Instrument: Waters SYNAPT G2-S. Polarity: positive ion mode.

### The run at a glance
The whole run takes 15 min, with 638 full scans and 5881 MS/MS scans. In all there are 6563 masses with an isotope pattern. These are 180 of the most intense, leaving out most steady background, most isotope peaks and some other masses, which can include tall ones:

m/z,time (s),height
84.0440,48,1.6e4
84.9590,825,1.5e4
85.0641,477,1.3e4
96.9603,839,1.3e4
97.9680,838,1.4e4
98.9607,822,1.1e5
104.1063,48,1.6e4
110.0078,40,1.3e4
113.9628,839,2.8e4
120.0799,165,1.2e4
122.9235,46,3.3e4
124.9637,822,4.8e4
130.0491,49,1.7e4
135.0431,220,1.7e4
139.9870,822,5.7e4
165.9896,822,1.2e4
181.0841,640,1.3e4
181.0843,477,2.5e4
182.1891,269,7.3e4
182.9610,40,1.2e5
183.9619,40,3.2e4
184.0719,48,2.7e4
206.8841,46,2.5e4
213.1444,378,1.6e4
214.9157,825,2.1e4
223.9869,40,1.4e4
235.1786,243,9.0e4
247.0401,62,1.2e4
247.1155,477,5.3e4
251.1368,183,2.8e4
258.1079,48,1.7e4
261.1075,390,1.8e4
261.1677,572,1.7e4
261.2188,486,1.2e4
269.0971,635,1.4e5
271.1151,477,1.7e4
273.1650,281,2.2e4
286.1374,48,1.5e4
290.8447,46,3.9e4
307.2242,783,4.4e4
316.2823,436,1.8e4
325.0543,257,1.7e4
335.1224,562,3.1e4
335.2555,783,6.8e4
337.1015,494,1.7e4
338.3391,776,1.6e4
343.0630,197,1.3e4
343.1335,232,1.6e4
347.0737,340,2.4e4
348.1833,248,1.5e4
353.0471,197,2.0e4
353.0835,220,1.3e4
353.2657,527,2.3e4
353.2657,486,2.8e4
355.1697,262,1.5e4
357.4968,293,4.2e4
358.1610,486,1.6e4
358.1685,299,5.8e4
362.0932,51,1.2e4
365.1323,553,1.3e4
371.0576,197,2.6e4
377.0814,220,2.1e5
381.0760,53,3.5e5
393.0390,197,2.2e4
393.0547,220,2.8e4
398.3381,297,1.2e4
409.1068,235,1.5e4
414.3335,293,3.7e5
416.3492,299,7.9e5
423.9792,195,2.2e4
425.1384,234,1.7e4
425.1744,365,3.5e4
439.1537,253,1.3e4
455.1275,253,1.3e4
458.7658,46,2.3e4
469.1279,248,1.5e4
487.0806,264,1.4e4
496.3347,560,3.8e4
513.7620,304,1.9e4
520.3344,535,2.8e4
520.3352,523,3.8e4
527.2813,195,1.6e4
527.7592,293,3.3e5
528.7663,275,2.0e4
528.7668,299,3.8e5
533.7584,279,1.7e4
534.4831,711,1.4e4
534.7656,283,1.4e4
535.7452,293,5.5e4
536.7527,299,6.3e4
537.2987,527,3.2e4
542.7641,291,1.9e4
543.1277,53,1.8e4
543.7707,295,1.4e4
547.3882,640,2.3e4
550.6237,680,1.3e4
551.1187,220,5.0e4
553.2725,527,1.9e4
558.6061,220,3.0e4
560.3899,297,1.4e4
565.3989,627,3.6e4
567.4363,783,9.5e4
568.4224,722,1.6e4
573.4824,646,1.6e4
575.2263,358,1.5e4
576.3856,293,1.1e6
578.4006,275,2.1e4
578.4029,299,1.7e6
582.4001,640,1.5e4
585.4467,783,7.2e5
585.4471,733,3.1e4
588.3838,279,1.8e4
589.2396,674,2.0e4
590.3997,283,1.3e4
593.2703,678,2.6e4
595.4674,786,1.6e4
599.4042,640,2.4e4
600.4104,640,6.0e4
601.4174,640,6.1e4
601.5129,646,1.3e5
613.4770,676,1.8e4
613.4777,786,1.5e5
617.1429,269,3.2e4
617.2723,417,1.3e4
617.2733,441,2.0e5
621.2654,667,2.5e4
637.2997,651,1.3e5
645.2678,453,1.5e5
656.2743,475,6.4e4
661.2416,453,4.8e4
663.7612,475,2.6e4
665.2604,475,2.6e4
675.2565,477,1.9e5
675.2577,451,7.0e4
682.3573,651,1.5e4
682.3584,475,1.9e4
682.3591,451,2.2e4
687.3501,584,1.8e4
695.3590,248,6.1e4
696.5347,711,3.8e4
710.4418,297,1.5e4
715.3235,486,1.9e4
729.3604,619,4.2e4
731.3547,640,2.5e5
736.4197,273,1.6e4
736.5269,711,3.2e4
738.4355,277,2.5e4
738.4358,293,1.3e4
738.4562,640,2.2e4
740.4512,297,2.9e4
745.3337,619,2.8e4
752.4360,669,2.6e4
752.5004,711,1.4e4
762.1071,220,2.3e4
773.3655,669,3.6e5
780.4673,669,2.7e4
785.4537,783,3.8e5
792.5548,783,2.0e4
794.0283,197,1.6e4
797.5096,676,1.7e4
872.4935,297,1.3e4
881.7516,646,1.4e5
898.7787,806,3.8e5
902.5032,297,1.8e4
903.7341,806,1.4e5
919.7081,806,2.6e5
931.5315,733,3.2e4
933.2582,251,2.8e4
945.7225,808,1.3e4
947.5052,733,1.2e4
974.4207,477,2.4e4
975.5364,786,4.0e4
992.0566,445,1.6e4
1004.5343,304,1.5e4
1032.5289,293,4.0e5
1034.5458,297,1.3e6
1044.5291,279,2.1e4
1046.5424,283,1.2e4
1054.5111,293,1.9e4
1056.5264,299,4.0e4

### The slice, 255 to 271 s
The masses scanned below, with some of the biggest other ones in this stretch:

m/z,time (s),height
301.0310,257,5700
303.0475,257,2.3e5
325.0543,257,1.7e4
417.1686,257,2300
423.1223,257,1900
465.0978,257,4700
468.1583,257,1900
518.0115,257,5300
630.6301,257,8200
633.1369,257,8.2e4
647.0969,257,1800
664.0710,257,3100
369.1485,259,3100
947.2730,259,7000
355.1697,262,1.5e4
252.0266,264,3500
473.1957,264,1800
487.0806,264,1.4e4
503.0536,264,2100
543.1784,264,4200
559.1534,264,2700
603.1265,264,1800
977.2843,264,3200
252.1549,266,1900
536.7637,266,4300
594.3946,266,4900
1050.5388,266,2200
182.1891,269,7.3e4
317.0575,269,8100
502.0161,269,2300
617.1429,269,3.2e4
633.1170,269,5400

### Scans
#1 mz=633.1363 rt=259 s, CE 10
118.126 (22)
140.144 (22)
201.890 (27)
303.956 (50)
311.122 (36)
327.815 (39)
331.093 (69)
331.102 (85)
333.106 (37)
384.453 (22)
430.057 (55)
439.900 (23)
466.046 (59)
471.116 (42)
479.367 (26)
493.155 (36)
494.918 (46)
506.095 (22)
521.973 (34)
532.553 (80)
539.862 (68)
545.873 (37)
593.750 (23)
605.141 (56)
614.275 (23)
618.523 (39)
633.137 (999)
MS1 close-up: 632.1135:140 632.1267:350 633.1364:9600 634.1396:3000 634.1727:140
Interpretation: Best ion formula, uncertain: C27H30NaO16+. A better scan would help confirm this.

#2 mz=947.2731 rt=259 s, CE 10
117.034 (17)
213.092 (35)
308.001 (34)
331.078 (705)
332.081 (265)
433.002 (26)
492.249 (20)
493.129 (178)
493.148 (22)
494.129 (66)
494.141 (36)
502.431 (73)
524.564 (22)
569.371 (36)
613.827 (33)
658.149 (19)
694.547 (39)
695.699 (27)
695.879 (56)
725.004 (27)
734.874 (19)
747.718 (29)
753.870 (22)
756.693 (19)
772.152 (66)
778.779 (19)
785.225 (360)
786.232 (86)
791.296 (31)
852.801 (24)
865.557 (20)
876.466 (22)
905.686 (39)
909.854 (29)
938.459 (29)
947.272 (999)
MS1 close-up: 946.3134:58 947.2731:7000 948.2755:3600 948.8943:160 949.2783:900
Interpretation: Tentatively Malvidin-3-(p-coumaroyl)-rutinoside-5-glucoside, COc1cc(-c2[o+]c3cc(O)cc(OC4OC(CO)C(O)C(O)C4O)c3cc2OC2OC(COC3OC(C)C(OC(=O)C=Cc4ccc(O)cc4)C(O)C3O)C(O)C(O)C2O)cc(OC)c1O or a related isomer (C44H51O23, [M]+). Estimated probability 0.51. Class: Flavonoids.
Chance of each structure for C44H51O23 [M]+:
- Malvidin-3-(p-coumaroyl)-rutinoside-5-glucoside, COc1cc(-c2[o+]c3cc(O)cc(OC4OC(CO)C(O)C(O)C4O)c3cc2OC2OC(COC3OC(C)C(OC(=O)C=Cc4ccc(O)cc4)C(O)C3O)C(O)C(O)C2O)cc(OC)c1O 0.40
- COc1cc(-c2[o+]c3cc(O)cc(OC4OC(CO)C(O)C(O)C4O)c3cc2OC2OC(COC3OC(C)C(O)C(O)C3O)C(O)C(OC(=O)C=Cc3ccc(O)cc3)C2O)cc(OC)c1O 0.12
- something else 0.48
Peaks:
- 331.078 = C17H15O7+
- 493.129 = C30H21O7+
- 785.225 = C38H41O18+
- 947.272 = C44H51O23+ (precursor)

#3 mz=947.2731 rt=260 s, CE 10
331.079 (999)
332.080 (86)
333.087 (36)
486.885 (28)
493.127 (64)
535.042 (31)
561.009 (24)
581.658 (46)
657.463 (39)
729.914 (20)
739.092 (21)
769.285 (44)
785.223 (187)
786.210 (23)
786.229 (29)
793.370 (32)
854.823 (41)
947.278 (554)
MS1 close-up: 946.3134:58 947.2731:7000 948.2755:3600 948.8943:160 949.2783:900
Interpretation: Ion C44H51O23+, likely [M]+ of C44H51O23; structure open. Estimated probability 0.92. Class: Flavonoids.
Chance of each structure for C44H51O23 [M]+:
- Malvidin-3-(p-coumaroyl)-rutinoside-5-glucoside, COc1cc(-c2[o+]c3cc(O)cc(OC4OC(CO)C(O)C(O)C4O)c3cc2OC2OC(COC3OC(C)C(OC(=O)C=Cc4ccc(O)cc4)C(O)C3O)C(O)C(O)C2O)cc(OC)c1O 0.52
- COc1cc(-c2[o+]c3cc(O)cc(OC4OC(CO)C(O)C(O)C4O)c3cc2OC2OC(COC3OC(C)C(O)C(O)C3O)C(O)C(OC(=O)C=Cc3ccc(O)cc3)C2O)cc(OC)c1O 0.04
- something else 0.44
Peaks:
- 331.079 = C17H15O7+
- 493.127 = C30H21O7+
- 785.223 = C38H41O18+
- 947.278 = C44H51O23+ (precursor)

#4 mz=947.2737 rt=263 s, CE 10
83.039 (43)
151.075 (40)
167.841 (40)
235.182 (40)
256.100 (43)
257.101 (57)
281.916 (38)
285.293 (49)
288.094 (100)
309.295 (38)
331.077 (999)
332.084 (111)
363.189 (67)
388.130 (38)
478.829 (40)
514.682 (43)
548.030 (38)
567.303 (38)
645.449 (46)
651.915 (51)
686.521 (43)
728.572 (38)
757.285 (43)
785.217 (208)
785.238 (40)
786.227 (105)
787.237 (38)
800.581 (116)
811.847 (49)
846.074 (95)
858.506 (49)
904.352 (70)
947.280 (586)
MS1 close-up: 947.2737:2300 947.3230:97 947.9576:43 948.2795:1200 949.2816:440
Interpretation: Best ion formula, uncertain: C44H51O23+. A better scan would help confirm this.

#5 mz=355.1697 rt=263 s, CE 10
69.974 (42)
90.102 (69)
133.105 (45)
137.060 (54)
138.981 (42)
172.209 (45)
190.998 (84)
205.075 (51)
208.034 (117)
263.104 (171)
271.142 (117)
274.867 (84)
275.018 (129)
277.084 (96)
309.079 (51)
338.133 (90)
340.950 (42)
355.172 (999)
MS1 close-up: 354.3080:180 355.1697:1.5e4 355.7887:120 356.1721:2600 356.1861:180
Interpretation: No confident formula. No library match.

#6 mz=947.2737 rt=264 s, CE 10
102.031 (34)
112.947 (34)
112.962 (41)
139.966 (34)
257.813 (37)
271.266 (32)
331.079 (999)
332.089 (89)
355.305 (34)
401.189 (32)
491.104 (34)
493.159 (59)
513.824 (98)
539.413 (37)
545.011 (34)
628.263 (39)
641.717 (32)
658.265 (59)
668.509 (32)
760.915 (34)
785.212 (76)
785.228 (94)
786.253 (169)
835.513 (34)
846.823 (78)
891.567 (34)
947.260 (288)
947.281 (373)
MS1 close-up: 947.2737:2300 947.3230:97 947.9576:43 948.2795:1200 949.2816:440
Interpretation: Ion C44H51O23+, likely [M]+ of C44H51O23; structure open. Estimated probability 0.74. Class: Flavonoids.
Chance of each structure:
- Malvidin-3-(p-coumaroyl)-rutinoside-5-glucoside, COc1cc(-c2[o+]c3cc(O)cc(OC4OC(CO)C(O)C(O)C4O)c3cc2OC2OC(COC3OC(C)C(OC(=O)C=Cc4ccc(O)cc4)C(O)C3O)C(O)C(O)C2O)cc(OC)c1O as [M]+ 0.29
- COc1cc(-c2oc3cc(=O)cc(OC4OC(CO)C(O)C(O)C4O)c-3cc2OC2OC(COC3OC(C)C(OC(=O)C=Cc4ccc(O)cc4)C(O)C3O)C(O)C(O)C2O)cc(OC)c1O as [M+H]+ 0.06
- something else 0.65
Peaks:
- 331.079 = C17H15O7+
- 785.212 = C34H41O21+
- 785.228 = C38H41O18+
- 947.281 = C44H51O23+ (precursor)

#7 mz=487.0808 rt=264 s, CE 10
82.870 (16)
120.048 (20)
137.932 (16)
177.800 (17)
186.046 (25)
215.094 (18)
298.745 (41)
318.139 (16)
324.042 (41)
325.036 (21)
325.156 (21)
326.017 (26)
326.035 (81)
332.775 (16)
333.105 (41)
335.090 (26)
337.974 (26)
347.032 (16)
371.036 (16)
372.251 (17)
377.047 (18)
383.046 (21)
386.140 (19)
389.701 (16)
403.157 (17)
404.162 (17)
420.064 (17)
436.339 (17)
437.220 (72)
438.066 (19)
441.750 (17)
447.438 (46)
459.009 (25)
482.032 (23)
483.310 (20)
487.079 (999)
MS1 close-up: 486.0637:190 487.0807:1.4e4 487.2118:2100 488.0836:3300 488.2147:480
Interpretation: The ion is C21H20NaO12+. A better scan would help confirm this.

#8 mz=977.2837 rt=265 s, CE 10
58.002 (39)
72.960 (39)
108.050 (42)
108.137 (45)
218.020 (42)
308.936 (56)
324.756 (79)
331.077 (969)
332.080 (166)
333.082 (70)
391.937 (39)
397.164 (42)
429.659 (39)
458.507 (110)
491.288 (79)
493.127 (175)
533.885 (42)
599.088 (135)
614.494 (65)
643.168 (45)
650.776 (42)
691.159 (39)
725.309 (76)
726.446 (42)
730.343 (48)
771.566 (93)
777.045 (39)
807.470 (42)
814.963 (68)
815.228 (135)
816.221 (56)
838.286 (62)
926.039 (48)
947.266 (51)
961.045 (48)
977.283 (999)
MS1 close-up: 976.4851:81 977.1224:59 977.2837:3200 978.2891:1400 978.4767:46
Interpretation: Best ion formula, uncertain: C45H53O24+. A better scan would help confirm this.

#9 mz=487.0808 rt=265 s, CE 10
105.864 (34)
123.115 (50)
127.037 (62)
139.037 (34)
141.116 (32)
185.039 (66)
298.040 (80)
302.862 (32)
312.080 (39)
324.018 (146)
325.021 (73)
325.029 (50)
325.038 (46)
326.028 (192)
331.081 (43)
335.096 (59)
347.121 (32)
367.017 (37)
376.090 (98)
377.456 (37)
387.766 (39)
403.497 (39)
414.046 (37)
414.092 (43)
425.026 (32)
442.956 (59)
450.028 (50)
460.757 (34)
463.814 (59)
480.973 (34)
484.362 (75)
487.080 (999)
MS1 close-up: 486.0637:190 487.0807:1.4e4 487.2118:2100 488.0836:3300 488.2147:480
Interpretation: The ion is C21H20NaO12+.

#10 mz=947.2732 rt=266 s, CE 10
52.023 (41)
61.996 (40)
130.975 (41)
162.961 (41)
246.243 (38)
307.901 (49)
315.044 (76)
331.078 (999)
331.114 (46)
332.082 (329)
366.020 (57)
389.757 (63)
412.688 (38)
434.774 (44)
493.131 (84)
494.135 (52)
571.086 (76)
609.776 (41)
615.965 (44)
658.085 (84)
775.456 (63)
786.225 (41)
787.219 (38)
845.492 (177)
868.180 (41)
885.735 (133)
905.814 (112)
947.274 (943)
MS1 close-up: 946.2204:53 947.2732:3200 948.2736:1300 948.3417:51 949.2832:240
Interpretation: Ion C44H51O23+, likely [M]+ of C44H51O23; structure open. Estimated probability 0.74. Class: Flavonoids.
Peaks:
- 331.078 = C17H15O7+
- 493.131 = C23H25O12+
- 947.274 = C44H51O23+ (precursor)

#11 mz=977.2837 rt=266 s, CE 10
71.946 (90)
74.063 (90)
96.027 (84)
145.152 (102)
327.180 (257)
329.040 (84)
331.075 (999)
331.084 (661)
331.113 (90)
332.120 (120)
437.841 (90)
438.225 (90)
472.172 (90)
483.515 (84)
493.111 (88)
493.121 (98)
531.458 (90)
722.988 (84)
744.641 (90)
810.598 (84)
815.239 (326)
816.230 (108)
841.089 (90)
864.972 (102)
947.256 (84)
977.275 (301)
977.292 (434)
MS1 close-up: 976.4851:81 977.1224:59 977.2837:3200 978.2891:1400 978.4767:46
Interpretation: Best ion formula, uncertain: C45H53O24+. Estimated probability 0.57.
Peaks:
- 327.180 = C17H27O6+
- 331.084 = C10H19O12+
- 332.120 = C25H16O+•
- 493.111 = C26H21O10+
- 722.988 = C27H15O24+
- 815.239 = C39H43O19+
- 816.230 = C35H44O22+•
- 977.292 = C45H53O24+ (precursor)

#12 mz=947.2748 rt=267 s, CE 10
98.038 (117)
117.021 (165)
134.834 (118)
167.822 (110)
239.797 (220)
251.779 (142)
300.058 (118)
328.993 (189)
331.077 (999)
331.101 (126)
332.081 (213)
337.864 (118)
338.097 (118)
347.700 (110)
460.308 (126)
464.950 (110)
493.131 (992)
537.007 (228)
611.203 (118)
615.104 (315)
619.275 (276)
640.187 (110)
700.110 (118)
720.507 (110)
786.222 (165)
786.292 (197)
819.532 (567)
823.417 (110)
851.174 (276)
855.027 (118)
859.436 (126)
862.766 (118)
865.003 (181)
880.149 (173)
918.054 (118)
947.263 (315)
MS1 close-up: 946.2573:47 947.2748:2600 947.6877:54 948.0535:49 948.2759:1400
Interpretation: Ion C44H51O23+, likely [M]+ of C44H51O23; structure open.

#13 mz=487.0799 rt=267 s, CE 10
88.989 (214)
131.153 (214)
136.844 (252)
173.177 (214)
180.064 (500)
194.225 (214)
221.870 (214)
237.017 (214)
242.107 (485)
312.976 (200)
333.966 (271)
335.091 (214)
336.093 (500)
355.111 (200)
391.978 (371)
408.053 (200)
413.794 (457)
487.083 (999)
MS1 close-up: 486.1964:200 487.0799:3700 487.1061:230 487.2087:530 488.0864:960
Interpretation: The ion is C21H20NaO12+. A better scan would help confirm this. Much of the strong signal is not assigned to this ion.

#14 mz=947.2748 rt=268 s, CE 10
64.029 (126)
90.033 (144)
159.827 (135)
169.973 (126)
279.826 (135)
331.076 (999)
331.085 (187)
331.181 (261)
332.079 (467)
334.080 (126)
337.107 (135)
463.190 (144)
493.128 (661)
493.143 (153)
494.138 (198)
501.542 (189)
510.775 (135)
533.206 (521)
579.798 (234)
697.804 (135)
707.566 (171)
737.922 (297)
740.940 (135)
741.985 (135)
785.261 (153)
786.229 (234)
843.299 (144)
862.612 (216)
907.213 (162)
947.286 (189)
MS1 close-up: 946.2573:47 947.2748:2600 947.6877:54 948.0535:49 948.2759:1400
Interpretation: Ion C44H51O23+, likely [M]+ of C44H51O23; structure open. Estimated probability 0.74. Class: Flavonoids.
Chance of each structure for C44H51O23 [M]+:
- Malvidin-3-(p-coumaroyl)-rutinoside-5-glucoside, COc1cc(-c2[o+]c3cc(O)cc(OC4OC(CO)C(O)C(O)C4O)c3cc2OC2OC(COC3OC(C)C(OC(=O)C=Cc4ccc(O)cc4)C(O)C3O)C(O)C(O)C2O)cc(OC)c1O 0.39
- COc1cc(-c2[o+]c3cc(O)cc(OC4OC(CO)C(O)C(O)C4O)c3cc2OC2OC(COC3OC(C)C(O)C(O)C3O)C(O)C(OC(=O)C=Cc3ccc(O)cc3)C2O)cc(OC)c1O 0.10
- something else 0.51
Peaks:
- 331.085 = C10H19O12+
- 334.080 = C20H14O5+•
- 337.107 = C20H17O5+
- 463.190 = C31H27O4+
- 493.128 = C30H21O7+
- 493.143 = C34H21O4+
- 494.138 = C23H26O12+•
- 533.206 = C20H37O16+
- 785.261 = C39H45O17+
- 786.229 = C38H42O18+•
- 947.286 = C44H51O23+ (precursor)

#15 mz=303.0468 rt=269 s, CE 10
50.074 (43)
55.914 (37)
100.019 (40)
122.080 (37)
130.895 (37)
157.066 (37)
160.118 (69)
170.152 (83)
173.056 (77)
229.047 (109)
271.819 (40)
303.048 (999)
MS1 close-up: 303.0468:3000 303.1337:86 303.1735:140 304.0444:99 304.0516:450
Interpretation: Best ion formula, uncertain: C15H11O7+.

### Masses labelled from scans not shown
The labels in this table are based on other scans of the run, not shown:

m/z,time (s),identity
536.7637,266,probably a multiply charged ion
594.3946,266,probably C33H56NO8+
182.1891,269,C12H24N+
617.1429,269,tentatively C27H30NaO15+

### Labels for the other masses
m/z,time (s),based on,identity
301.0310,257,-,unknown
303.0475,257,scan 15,tentatively C15H11O7+
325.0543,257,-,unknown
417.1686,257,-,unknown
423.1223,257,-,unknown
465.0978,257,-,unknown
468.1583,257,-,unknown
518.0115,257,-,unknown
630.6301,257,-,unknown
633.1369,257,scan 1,tentatively C27H30NaO16+
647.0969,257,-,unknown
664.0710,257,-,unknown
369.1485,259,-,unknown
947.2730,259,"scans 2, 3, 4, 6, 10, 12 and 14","tentatively Malvidin-3-(p-coumaroyl)-rutinoside-5-glucoside or an isomer, C44H51O23 [M]+"
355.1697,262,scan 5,unknown
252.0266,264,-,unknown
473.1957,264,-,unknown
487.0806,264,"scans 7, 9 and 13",probably C21H20NaO12+
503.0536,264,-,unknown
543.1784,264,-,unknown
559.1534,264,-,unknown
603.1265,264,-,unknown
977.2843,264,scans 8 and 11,tentatively C45H53O24+
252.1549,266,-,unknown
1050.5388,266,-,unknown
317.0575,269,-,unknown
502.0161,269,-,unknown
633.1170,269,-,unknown